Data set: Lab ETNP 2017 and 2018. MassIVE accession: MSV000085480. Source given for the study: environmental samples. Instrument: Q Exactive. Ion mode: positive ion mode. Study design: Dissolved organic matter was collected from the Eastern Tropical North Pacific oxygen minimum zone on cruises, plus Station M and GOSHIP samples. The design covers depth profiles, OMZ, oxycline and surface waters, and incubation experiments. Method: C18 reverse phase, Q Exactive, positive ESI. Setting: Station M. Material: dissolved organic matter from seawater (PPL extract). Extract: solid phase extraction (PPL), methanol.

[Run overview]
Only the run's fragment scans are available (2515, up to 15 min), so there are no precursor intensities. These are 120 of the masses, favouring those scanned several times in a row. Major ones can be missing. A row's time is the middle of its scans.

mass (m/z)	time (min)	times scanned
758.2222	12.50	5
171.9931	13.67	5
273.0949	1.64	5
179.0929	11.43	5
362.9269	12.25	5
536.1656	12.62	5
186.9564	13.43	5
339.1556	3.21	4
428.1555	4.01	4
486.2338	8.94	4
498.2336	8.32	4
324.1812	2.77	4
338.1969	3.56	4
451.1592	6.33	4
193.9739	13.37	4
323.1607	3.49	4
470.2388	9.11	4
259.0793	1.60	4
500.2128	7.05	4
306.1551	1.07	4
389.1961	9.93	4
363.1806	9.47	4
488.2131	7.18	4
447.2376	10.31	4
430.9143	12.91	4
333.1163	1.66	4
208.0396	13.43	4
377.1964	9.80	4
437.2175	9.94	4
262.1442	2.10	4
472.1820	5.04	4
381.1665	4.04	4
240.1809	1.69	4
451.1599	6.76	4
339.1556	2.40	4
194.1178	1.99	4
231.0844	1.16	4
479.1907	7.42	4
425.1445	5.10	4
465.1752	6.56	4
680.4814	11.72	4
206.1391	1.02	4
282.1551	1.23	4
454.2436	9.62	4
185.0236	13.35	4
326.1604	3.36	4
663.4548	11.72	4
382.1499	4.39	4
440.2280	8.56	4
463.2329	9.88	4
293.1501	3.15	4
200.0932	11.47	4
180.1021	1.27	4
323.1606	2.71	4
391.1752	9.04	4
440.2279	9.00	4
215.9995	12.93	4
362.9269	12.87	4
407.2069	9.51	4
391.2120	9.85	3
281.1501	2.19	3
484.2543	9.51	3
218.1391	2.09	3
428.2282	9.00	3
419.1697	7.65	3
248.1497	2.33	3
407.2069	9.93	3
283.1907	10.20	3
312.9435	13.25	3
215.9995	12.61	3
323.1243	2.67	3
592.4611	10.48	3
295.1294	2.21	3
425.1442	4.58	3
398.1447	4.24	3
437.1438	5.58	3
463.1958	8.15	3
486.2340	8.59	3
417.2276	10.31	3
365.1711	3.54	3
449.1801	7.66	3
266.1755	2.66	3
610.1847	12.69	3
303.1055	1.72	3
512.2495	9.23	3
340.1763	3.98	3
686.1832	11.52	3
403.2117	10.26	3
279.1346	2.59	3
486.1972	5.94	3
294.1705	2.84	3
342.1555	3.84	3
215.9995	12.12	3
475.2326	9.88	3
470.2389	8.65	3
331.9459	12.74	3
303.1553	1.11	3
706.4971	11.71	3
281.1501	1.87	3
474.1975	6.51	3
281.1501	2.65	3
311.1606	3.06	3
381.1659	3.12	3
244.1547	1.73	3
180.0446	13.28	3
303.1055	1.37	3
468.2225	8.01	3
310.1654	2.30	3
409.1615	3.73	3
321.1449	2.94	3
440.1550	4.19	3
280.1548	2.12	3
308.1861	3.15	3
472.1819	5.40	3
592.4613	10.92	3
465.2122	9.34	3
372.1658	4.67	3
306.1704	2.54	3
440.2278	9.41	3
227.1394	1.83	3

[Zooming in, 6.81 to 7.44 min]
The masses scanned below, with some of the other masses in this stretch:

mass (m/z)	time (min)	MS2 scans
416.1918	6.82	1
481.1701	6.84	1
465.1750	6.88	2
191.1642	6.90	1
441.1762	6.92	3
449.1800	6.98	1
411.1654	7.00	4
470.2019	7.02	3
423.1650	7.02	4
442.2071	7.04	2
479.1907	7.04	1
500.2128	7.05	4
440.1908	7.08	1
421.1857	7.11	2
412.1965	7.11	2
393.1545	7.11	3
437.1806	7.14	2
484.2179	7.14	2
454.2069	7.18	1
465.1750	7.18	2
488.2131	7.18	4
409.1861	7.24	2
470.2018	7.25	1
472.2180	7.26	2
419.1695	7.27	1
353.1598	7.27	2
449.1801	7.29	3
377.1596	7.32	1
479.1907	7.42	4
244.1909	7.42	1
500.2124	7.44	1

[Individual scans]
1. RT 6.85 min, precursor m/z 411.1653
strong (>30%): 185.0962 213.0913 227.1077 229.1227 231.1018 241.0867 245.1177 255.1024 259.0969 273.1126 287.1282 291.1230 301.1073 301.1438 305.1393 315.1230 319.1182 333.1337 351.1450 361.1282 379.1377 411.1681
C20H27O9+; most likely C20H26O9 as [M+H]+. No structure assigned.
Assigned peaks:
  411.1681 C20H27O9+ precursor
  361.1282 C19H21O7+
  351.1450 C18H23O7+ loss of C2H4O2
  333.1337 C18H21O6+ loss of C2H6O3
  319.1182 C17H19O6+ loss of C3H8O3
  315.1230 C18H19O5+
  305.1393 C17H21O5+ loss of C3H6O4
  301.1438 C18H21O4+ loss of C2H6O5
  301.1073 C17H17O5+
  291.1230 C16H19O5+ loss of C4H8O4
  287.1282 C17H19O4+ loss of C3H8O5
  273.1126 C16H17O4+ loss of C4H10O5
  259.0969 C15H15O4+ loss of C5H12O5
  245.1177 C15H17O3+ loss of C5H10O6
  231.1018 C14H15O3+ loss of C6H12O6
  229.1227 C15H17O2+ loss of C5H10O7
  227.1077 C15H15O2+ loss of C5H12O7
  213.0913 C14H13O2+ loss of C6H14O7
  185.0962 C13H13O+

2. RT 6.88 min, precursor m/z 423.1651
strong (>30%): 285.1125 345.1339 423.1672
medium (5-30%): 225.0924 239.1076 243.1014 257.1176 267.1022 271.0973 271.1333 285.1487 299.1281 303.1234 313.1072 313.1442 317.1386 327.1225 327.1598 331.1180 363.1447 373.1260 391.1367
C21H27O9+; most likely C21H26O9 as [M+H]+. No structure assigned.
Assigned peaks:
  423.1672 C21H27O9+ precursor
  363.1447 C19H23O7+ loss of C2H4O2
  345.1339 C19H21O6+ loss of C2H6O3
  331.1180 C18H19O6+ loss of C3H8O3
  327.1598 C20H23O4+ loss of CH4O5
  327.1225 C19H19O5+
  317.1386 C18H21O5+ loss of C3H6O4
  313.1442 C19H21O4+ loss of C2H6O5
  313.1072 C18H17O5+
  303.1234 C17H19O5+ loss of C4H8O4
  299.1281 C18H19O4+ loss of C3H8O5
  285.1487 C18H21O3+ loss of C3H6O6
  285.1125 C17H17O4+ loss of C4H10O5
  271.1333 C17H19O3+ loss of C4H8O6
  271.0973 C16H15O4+ loss of C5H12O5
  257.1176 C16H17O3+ loss of C5H10O6
  243.1014 C15H15O3+ loss of C6H12O6
  239.1076 C16H15O2+ loss of C5H12O7

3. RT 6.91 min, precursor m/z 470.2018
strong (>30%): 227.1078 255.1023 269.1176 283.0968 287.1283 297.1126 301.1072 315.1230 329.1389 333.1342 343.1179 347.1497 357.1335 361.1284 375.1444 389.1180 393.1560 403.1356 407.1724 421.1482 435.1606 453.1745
C22H32NO10+; most likely C22H28O10 as [M+NH4]+. No structure assigned.
Assigned peaks:
  393.1560 C20H25O8+ loss of C2H7NO2
  375.1444 C20H23O7+
  361.1284 C19H21O7+
  357.1335 C20H21O6+
  347.1497 C19H23O6+ loss of C3H9NO4
  343.1179 C19H19O6+
  333.1342 C18H21O6+ loss of C4H11NO4
  329.1389 C19H21O5+
  287.1283 C17H19O4+ loss of C5H13NO6
  255.1023 C16H15O3+
  227.1078 C15H15O2+

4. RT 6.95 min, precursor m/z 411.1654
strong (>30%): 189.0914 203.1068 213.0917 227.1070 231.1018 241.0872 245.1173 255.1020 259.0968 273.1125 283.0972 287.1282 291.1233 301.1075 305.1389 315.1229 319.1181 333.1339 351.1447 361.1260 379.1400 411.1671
C20H27O9+; most likely C20H26O9 as [M+H]+. No structure assigned.
Assigned peaks:
  411.1671 C20H27O9+ precursor
  379.1400 C19H23O8+ loss of CH4O
  351.1447 C18H23O7+ loss of C2H4O2
  333.1339 C18H21O6+ loss of C2H6O3
  319.1181 C17H19O6+ loss of C3H8O3
  315.1229 C18H19O5+
  305.1389 C17H21O5+ loss of C3H6O4
  301.1075 C17H17O5+
  291.1233 C16H19O5+ loss of C4H8O4
  287.1282 C17H19O4+ loss of C3H8O5
  283.0972 C17H15O4+
  273.1125 C16H17O4+ loss of C4H10O5
  259.0968 C15H15O4+ loss of C5H12O5
  245.1173 C15H17O3+ loss of C5H10O6
  231.1018 C14H15O3+ loss of C6H12O6
  227.1070 C15H15O2+ loss of C5H12O7
  213.0917 C14H13O2+ loss of C6H14O7
  203.1068 C13H15O2+
  189.0914 C12H13O2+

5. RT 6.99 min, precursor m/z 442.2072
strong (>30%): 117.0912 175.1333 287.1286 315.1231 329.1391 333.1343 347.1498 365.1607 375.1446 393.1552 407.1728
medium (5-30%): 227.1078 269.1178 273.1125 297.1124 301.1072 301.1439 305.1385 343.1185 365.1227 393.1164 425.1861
C21H32NO9+; most likely C21H28O9 as [M+NH4]+. No structure assigned.
Assigned peaks:
  393.1552 C20H25O8+
  375.1446 C20H23O7+
  365.1607 C19H25O7+ loss of C2H7NO2
  365.1227 C18H21O8+
  347.1498 C19H23O6+
  343.1185 C19H19O6+
  333.1343 C18H21O6+
  329.1391 C19H21O5+
  315.1231 C18H19O5+
  305.1385 C17H21O5+ loss of C4H11NO4
  301.1439 C18H21O4+
  297.1124 C18H17O4+
  227.1078 C15H15O2+
  175.1333 C9H19O3+
  117.0912 C6H13O2+

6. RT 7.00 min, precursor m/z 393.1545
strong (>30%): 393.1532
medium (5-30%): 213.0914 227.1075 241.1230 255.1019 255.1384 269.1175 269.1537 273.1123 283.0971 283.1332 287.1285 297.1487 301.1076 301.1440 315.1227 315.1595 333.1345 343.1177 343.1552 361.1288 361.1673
The ion is C20H25O8+.
Assigned peaks:
  393.1532 C20H25O8+ precursor
  361.1288 C19H21O7+ loss of CH4O
  343.1177 C19H19O6+
  333.1345 C18H21O6+ loss of C2H4O2
  315.1595 C19H23O4+ loss of CH2O4
  315.1227 C18H19O5+ loss of C2H6O3
  301.1440 C18H21O4+ loss of C2H4O4
  301.1076 C17H17O5+ loss of C3H8O3
  297.1487 C19H21O3+ loss of CH4O5
  287.1285 C17H19O4+ loss of C3H6O4
  283.1332 C18H19O3+ loss of C2H6O5
  283.0971 C17H15O4+
  273.1123 C16H17O4+ loss of C4H8O4
  269.1537 C18H21O2+ loss of C2H4O6
  269.1175 C17H17O3+ loss of C3H8O5
  255.1384 C17H19O2+ loss of C3H6O6
  255.1019 C16H15O3+ loss of C4H10O5
  241.1230 C16H17O2+ loss of C4H8O6
  227.1075 C15H15O2+ loss of C5H10O6
  213.0914 C14H13O2+ loss of C6H12O6

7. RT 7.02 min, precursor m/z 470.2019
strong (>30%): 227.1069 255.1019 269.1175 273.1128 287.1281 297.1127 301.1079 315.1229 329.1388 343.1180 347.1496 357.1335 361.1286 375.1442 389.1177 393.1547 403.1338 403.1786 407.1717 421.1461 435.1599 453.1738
C22H32NO10+; most likely C22H28O10 as [M+NH4]+. No structure assigned.
Assigned peaks:
  407.1717 C21H27O8+ loss of CH5NO2
  393.1547 C20H25O8+ loss of C2H7NO2
  375.1442 C20H23O7+
  361.1286 C19H21O7+
  357.1335 C20H21O6+
  347.1496 C19H23O6+ loss of C3H9NO4
  343.1180 C19H19O6+
  329.1388 C19H21O5+
  287.1281 C17H19O4+ loss of C5H13NO6
  273.1128 C16H17O4+ loss of C6H15NO6
  255.1019 C16H15O3+
  227.1069 C15H15O2+

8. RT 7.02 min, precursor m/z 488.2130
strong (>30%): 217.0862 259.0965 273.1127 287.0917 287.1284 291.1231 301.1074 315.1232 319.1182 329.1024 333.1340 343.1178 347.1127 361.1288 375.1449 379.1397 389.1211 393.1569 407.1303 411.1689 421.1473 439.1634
C22H34NO11+; most likely C22H30O11 as [M+NH4]+. No structure assigned.

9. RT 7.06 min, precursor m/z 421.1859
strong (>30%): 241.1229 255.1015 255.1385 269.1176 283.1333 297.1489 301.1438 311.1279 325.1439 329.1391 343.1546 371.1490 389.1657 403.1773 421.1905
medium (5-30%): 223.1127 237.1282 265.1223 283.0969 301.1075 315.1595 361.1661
C22H29O8+; most likely C22H28O8 as [M+H]+. No structure assigned.
Assigned peaks:
  421.1905 C22H29O8+ precursor
  403.1773 C22H27O7+ loss of H2O
  371.1490 C21H23O6+
  361.1661 C20H25O6+ loss of C2H4O2
  343.1546 C20H23O5+ loss of C2H6O3
  329.1391 C19H21O5+ loss of C3H8O3
  325.1439 C20H21O4+
  315.1595 C19H23O4+ loss of C3H6O4
  311.1279 C19H19O4+
  301.1438 C18H21O4+ loss of C4H8O4
  301.1075 C17H17O5+ loss of C5H12O3
  297.1489 C19H21O3+ loss of C3H8O5
  283.1333 C18H19O3+ loss of C4H10O5
  269.1176 C17H17O3+ loss of C5H12O5
  255.1385 C17H19O2+ loss of C5H10O6
  255.1015 C16H15O3+ loss of C6H14O5
  241.1229 C16H17O2+ loss of C6H12O6
  237.1282 C17H17O+ loss of C5H12O7
  223.1127 C16H15O+ loss of C6H14O7

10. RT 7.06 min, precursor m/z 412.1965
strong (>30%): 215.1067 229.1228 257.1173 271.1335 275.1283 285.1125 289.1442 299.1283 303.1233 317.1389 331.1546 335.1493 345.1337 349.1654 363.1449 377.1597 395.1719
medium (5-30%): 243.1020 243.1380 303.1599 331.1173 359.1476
C20H30NO8+; most likely C20H26O8 as [M+NH4]+. No structure assigned.
Assigned peaks:
  395.1719 C20H27O8+ loss of NH3
  377.1597 C20H25O7+ loss of H2O + NH3
  363.1449 C19H23O7+
  349.1654 C19H25O6+ loss of CH5NO2
  345.1337 C19H21O6+
  335.1493 C18H23O6+ loss of C2H7NO2
  331.1546 C19H23O5+
  331.1173 C18H19O6+
  317.1389 C18H21O5+
  303.1599 C18H23O4+ loss of C2H7NO4
  303.1233 C17H19O5+
  299.1283 C18H19O4+
  289.1442 C17H21O4+ loss of C3H9NO4
  285.1125 C17H17O4+
  275.1283 C16H19O4+ loss of C4H11NO4
  271.1335 C17H19O3+
  243.1380 C16H19O2+ loss of C4H11NO6
  229.1228 C15H17O2+ loss of C5H13NO6
  215.1067 C14H15O2+ loss of C6H15NO6

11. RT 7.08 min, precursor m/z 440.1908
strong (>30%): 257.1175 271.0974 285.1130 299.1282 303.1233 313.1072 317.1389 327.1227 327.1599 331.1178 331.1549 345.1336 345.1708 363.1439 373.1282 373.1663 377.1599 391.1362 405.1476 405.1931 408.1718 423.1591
C21H30NO9+; most likely C21H26O9 as [M+NH4]+. No structure assigned.
Assigned peaks:
  377.1599 C20H25O7+ loss of CH5NO2
  373.1282 C20H21O7+
  363.1439 C19H23O7+ loss of C2H7NO2
  345.1708 C20H25O5+ loss of CH5NO4
  345.1336 C19H21O6+
  331.1549 C19H23O5+ loss of C2H7NO4
  331.1178 C18H19O6+
  327.1599 C20H23O4+
  327.1227 C19H19O5+
  317.1389 C18H21O5+ loss of C3H9NO4
  313.1072 C18H17O5+
  303.1233 C17H19O5+ loss of C4H11NO4
  299.1282 C18H19O4+
  257.1175 C16H17O3+ loss of C5H13NO6

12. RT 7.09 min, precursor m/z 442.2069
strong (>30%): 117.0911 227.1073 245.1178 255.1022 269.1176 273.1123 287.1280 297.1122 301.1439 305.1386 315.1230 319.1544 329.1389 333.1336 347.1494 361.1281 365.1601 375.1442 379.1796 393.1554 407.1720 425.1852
C21H32NO9+; most likely C21H28O9 as [M+NH4]+. No structure assigned.
Assigned peaks:
  407.1720 C21H27O8+ loss of H2O + NH3
  393.1554 C20H25O8+
  375.1442 C20H23O7+
  365.1601 C19H25O7+ loss of C2H7NO2
  361.1281 C19H21O7+
  347.1494 C19H23O6+
  333.1336 C18H21O6+
  329.1389 C19H21O5+
  319.1544 C18H23O5+ loss of C3H9NO4
  315.1230 C18H19O5+
  305.1386 C17H21O5+ loss of C4H11NO4
  301.1439 C18H21O4+
  297.1122 C18H17O4+
  245.1178 C15H17O3+ loss of C6H15NO6
  227.1073 C15H15O2+
  117.0911 C6H13O2+

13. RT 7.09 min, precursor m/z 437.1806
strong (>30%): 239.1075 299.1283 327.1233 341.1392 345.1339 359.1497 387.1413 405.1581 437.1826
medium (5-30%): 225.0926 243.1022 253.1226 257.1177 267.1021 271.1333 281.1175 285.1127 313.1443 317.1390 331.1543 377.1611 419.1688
The ion is C22H29O9+.
Assigned peaks:
  437.1826 C22H29O9+ precursor
  377.1611 C20H25O7+ loss of C2H4O2
  359.1497 C20H23O6+ loss of C2H6O3
  345.1339 C19H21O6+ loss of C3H8O3
  341.1392 C20H21O5+
  331.1543 C19H23O5+ loss of C3H6O4
  327.1233 C19H19O5+
  317.1390 C18H21O5+ loss of C4H8O4
  313.1443 C19H21O4+ loss of C3H8O5
  299.1283 C18H19O4+ loss of C4H10O5
  285.1127 C17H17O4+ loss of C5H12O5
  271.1333 C17H19O3+ loss of C5H10O6
  257.1177 C16H17O3+ loss of C6H12O6
  253.1226 C17H17O2+ loss of C5H12O7
  243.1022 C15H15O3+ loss of C7H14O6
  239.1075 C16H15O2+ loss of C6H14O7

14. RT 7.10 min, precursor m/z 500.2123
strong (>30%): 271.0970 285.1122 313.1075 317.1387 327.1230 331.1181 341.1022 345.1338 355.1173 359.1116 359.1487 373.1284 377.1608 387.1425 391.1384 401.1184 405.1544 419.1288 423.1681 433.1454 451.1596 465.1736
The ion is C23H34NO11+.

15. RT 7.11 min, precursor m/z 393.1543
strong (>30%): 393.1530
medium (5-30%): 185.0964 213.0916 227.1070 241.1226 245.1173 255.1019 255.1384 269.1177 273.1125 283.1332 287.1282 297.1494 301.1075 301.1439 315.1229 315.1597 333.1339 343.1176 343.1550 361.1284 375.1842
Tentative composition C20H25O8+.
Assigned peaks:
  393.1530 C20H25O8+ precursor
  361.1284 C19H21O7+ loss of CH4O
  343.1176 C19H19O6+
  333.1339 C18H21O6+ loss of C2H4O2
  315.1597 C19H23O4+ loss of CH2O4
  315.1229 C18H19O5+ loss of C2H6O3
  301.1439 C18H21O4+ loss of C2H4O4
  301.1075 C17H17O5+ loss of C3H8O3
  297.1494 C19H21O3+ loss of CH4O5
  287.1282 C17H19O4+ loss of C3H6O4
  283.1332 C18H19O3+ loss of C2H6O5
  273.1125 C16H17O4+ loss of C4H8O4
  269.1177 C17H17O3+ loss of C3H8O5
  255.1384 C17H19O2+ loss of C3H6O6
  255.1019 C16H15O3+ loss of C4H10O5
  245.1173 C15H17O3+ loss of C5H8O5
  241.1226 C16H17O2+ loss of C4H8O6
  227.1070 C15H15O2+ loss of C5H10O6
  213.0916 C14H13O2+ loss of C6H12O6
  185.0964 C13H13O+

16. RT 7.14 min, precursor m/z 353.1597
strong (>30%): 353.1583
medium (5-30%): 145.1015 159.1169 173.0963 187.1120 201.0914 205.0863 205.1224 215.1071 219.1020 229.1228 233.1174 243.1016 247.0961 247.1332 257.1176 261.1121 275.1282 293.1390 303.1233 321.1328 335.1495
C18H25O7+; most likely C18H24O7 as [M+H]+. No structure assigned.
Assigned peaks:
  353.1583 C18H25O7+ precursor
  335.1495 C18H23O6+ loss of H2O
  321.1328 C17H21O6+ loss of CH4O
  303.1233 C17H19O5+
  293.1390 C16H21O5+ loss of C2H4O2
  275.1282 C16H19O4+ loss of C2H6O3
  261.1121 C15H17O4+ loss of C3H8O3
  257.1176 C16H17O3+
  247.1332 C15H19O3+ loss of C3H6O4
  247.0961 C14H15O4+ loss of C4H10O3
  243.1016 C15H15O3+
  233.1174 C14H17O3+ loss of C4H8O4
  229.1228 C15H17O2+ loss of C3H8O5
  219.1020 C13H15O3+ loss of C5H10O4
  215.1071 C14H15O2+ loss of C4H10O5
  205.1224 C13H17O2+ loss of C5H8O5
  205.0863 C12H13O3+ loss of C6H12O4
  201.0914 C13H13O2+ loss of C5H12O5
  187.1120 C13H15O+ loss of C5H10O6
  173.0963 C12H13O+ loss of C6H12O6
  159.1169 C12H15+ loss of C6H10O7
  145.1015 C11H13+

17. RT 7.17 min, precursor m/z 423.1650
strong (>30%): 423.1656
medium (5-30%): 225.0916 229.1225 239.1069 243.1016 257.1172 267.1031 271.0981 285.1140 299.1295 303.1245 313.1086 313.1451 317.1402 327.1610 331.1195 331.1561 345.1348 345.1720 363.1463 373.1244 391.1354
C21H27O9+; most likely C21H26O9 as [M+H]+. No structure assigned.
Assigned peaks:
  423.1656 C21H27O9+ precursor
  345.1348 C19H21O6+ loss of C2H6O3
  331.1195 C18H19O6+ loss of C3H8O3
  313.1451 C19H21O4+ loss of C2H6O5
  313.1086 C18H17O5+
  257.1172 C16H17O3+ loss of C5H10O6
  243.1016 C15H15O3+ loss of C6H12O6
  239.1069 C16H15O2+ loss of C5H12O7
  229.1225 C15H17O2+ loss of C6H10O7
  225.0916 C15H13O2+ loss of C6H14O7

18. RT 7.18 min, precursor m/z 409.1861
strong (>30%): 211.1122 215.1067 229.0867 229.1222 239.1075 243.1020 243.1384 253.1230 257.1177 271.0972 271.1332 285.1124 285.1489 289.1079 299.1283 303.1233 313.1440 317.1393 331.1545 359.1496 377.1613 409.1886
C21H29O8+; most likely C21H28O8 as [M+H]+. No structure assigned.
Assigned peaks:
  409.1886 C21H29O8+ precursor
  377.1613 C20H25O7+ loss of CH4O
  359.1496 C20H23O6+
  331.1545 C19H23O5+ loss of C2H6O3
  317.1393 C18H21O5+ loss of C3H8O3
  313.1440 C19H21O4+
  303.1233 C17H19O5+ loss of C4H10O3
  299.1283 C18H19O4+
  289.1079 C16H17O5+ loss of C5H12O3
  285.1489 C18H21O3+ loss of C3H8O5
  271.1332 C17H19O3+ loss of C4H10O5
  257.1177 C16H17O3+ loss of C5H12O5
  243.1384 C16H19O2+ loss of C5H10O6
  243.1020 C15H15O3+ loss of C6H14O5
  229.1222 C15H17O2+ loss of C6H12O6
  229.0867 C14H13O3+ loss of C7H16O5
  215.1067 C14H15O2+ loss of C7H14O6
  211.1122 C15H15O+ loss of C6H14O7

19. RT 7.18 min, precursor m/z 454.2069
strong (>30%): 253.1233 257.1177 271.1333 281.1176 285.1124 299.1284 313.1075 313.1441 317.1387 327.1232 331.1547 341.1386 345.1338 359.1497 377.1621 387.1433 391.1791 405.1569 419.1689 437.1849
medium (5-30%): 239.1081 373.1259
C22H32NO9+; most likely C22H28O9 as [M+NH4]+. No structure assigned.

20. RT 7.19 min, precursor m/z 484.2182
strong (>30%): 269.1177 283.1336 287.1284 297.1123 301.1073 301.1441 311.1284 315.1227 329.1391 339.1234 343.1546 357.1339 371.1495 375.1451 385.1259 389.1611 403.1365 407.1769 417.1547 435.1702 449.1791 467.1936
C23H34NO10+; most likely C23H30O10 as [M+NH4]+. No structure assigned.

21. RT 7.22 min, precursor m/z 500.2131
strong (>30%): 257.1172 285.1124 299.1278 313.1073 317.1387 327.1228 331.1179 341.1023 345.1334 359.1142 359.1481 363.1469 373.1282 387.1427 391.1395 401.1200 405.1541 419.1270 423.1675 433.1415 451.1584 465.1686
The ion is C23H34NO11+.

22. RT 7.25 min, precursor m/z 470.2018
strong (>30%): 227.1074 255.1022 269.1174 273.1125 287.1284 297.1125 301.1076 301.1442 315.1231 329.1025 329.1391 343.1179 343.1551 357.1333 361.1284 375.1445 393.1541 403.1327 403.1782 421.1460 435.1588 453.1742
C22H32NO10+; most likely C22H28O10 as [M+NH4]+. No structure assigned.
Assigned peaks:
  393.1541 C20H25O8+ loss of C2H7NO2
  375.1445 C20H23O7+
  361.1284 C19H21O7+
  357.1333 C20H21O6+
  343.1551 C20H23O5+
  343.1179 C19H19O6+
  329.1391 C19H21O5+
  301.1442 C18H21O4+ loss of C4H11NO6
  287.1284 C17H19O4+ loss of C5H13NO6
  273.1125 C16H17O4+ loss of C6H15NO6
  255.1022 C16H15O3+
  227.1074 C15H15O2+

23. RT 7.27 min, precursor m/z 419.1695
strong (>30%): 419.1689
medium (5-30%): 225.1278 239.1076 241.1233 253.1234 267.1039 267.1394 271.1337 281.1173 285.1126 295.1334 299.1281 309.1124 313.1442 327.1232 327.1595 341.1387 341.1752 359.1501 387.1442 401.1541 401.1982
The ion is C22H27O8+.
Assigned peaks:
  419.1689 C22H27O8+ precursor
  387.1442 C21H23O7+ loss of CH4O
  359.1501 C20H23O6+ loss of C2H4O2
  341.1752 C21H25O4+ loss of CH2O4
  341.1387 C20H21O5+ loss of C2H6O3
  327.1595 C20H23O4+ loss of C2H4O4
  327.1232 C19H19O5+ loss of C3H8O3
  313.1442 C19H21O4+ loss of C3H6O4
  309.1124 C19H17O4+
  299.1281 C18H19O4+ loss of C4H8O4
  295.1334 C19H19O3+ loss of C3H8O5
  285.1126 C17H17O4+ loss of C5H10O4
  281.1173 C18H17O3+ loss of C4H10O5
  271.1337 C17H19O3+ loss of C5H8O5
  267.1394 C18H19O2+ loss of C4H8O6
  253.1234 C17H17O2+ loss of C5H10O6
  241.1233 C16H17O2+ loss of C6H10O6
  239.1076 C16H15O2+ loss of C6H12O6
  225.1278 C16H17O+ loss of C6H10O7

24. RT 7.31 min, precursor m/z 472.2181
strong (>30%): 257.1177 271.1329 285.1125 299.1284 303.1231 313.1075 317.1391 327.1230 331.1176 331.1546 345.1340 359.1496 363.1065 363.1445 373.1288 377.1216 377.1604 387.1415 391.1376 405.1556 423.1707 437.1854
The ion is C22H34NO10+.

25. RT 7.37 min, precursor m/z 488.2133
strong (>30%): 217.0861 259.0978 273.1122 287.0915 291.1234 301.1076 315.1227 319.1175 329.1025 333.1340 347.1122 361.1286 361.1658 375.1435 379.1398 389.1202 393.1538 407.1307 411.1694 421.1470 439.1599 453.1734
Tentative composition C22H34NO11+.

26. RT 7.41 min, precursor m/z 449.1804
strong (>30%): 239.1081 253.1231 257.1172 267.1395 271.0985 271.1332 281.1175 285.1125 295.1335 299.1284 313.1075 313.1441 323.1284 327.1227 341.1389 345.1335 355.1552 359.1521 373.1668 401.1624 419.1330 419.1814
Tentative composition C23H29O9+.
Assigned peaks:
  419.1330 C21H23O9+ loss of C2H6
  355.1552 C21H23O5+ loss of C2H6O4
  345.1335 C19H21O6+ loss of C4H8O3
  341.1389 C20H21O5+ loss of C3H8O4
  327.1227 C19H19O5+ loss of C4H10O4
  323.1284 C20H19O4+
  313.1441 C19H21O4+ loss of C4H8O5
  313.1075 C18H17O5+ loss of C5H12O4
  299.1284 C18H19O4+ loss of C5H10O5
  295.1335 C19H19O3+ loss of C4H10O6
  285.1125 C17H17O4+ loss of C6H12O5
  281.1175 C18H17O3+ loss of C5H12O6
  271.1332 C17H19O3+ loss of C6H10O6
  267.1395 C18H19O2+ loss of C5H10O7
  257.1172 C16H17O3+ loss of C7H12O6
  253.1231 C17H17O2+ loss of C6H12O7
Candidates for C23H28O9 [M+H]+, with the chance of each:
  0.13 COC(=O)OC1CC(C(=O)OC)C2(C)CCC3C(=O)OC(c4ccoc4)CC3(C)C2C1=O
  0.87 something else

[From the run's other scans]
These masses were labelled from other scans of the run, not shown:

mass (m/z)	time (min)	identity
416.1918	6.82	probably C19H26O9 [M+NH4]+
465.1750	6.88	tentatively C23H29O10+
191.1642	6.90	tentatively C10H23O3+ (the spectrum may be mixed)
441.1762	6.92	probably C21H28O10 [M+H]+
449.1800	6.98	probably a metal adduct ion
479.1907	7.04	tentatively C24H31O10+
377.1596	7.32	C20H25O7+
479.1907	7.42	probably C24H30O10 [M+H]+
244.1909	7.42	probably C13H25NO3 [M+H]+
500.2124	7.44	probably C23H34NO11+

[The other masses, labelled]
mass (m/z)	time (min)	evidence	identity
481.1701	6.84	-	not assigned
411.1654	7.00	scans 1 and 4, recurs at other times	probably C20H26O9 [M+H]+ (perhaps background, or a peak's tail)
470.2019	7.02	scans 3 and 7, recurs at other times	probably C22H28O10 [M+NH4]+ (perhaps background, or a peak's tail)
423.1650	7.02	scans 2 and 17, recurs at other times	probably C21H26O9 [M+H]+ (perhaps background, or a peak's tail)
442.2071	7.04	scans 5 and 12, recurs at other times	probably C21H28O9 [M+NH4]+ (perhaps background, or a peak's tail)
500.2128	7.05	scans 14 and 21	probably C23H34NO11+
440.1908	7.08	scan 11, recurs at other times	probably C21H26O9 [M+NH4]+ (perhaps background, or a peak's tail)
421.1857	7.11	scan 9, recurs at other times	probably C22H28O8 [M+H]+ (perhaps background, or a peak's tail)
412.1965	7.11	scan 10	probably C20H26O8 [M+NH4]+
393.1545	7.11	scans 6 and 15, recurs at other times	C20H25O8+ (perhaps background, or a peak's tail)
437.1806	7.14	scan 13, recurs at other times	C22H29O9+ (perhaps background, or a peak's tail)
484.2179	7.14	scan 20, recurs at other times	probably C23H30O10 [M+NH4]+ (perhaps background, or a peak's tail)
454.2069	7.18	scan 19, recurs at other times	probably C22H28O9 [M+NH4]+ (perhaps background, or a peak's tail)
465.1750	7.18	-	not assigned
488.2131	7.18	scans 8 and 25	probably C22H30O11 [M+NH4]+
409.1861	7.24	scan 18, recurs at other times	probably C21H28O8 [M+H]+ (perhaps background, or a peak's tail)
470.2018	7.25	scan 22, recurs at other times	probably C22H28O10 [M+NH4]+ (perhaps background, or a peak's tail)
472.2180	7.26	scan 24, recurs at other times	probably C22H34NO10+ (perhaps background, or a peak's tail)
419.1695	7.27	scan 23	C22H27O8+
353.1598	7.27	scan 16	probably C18H24O7 [M+H]+
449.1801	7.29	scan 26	tentatively C23H29O9+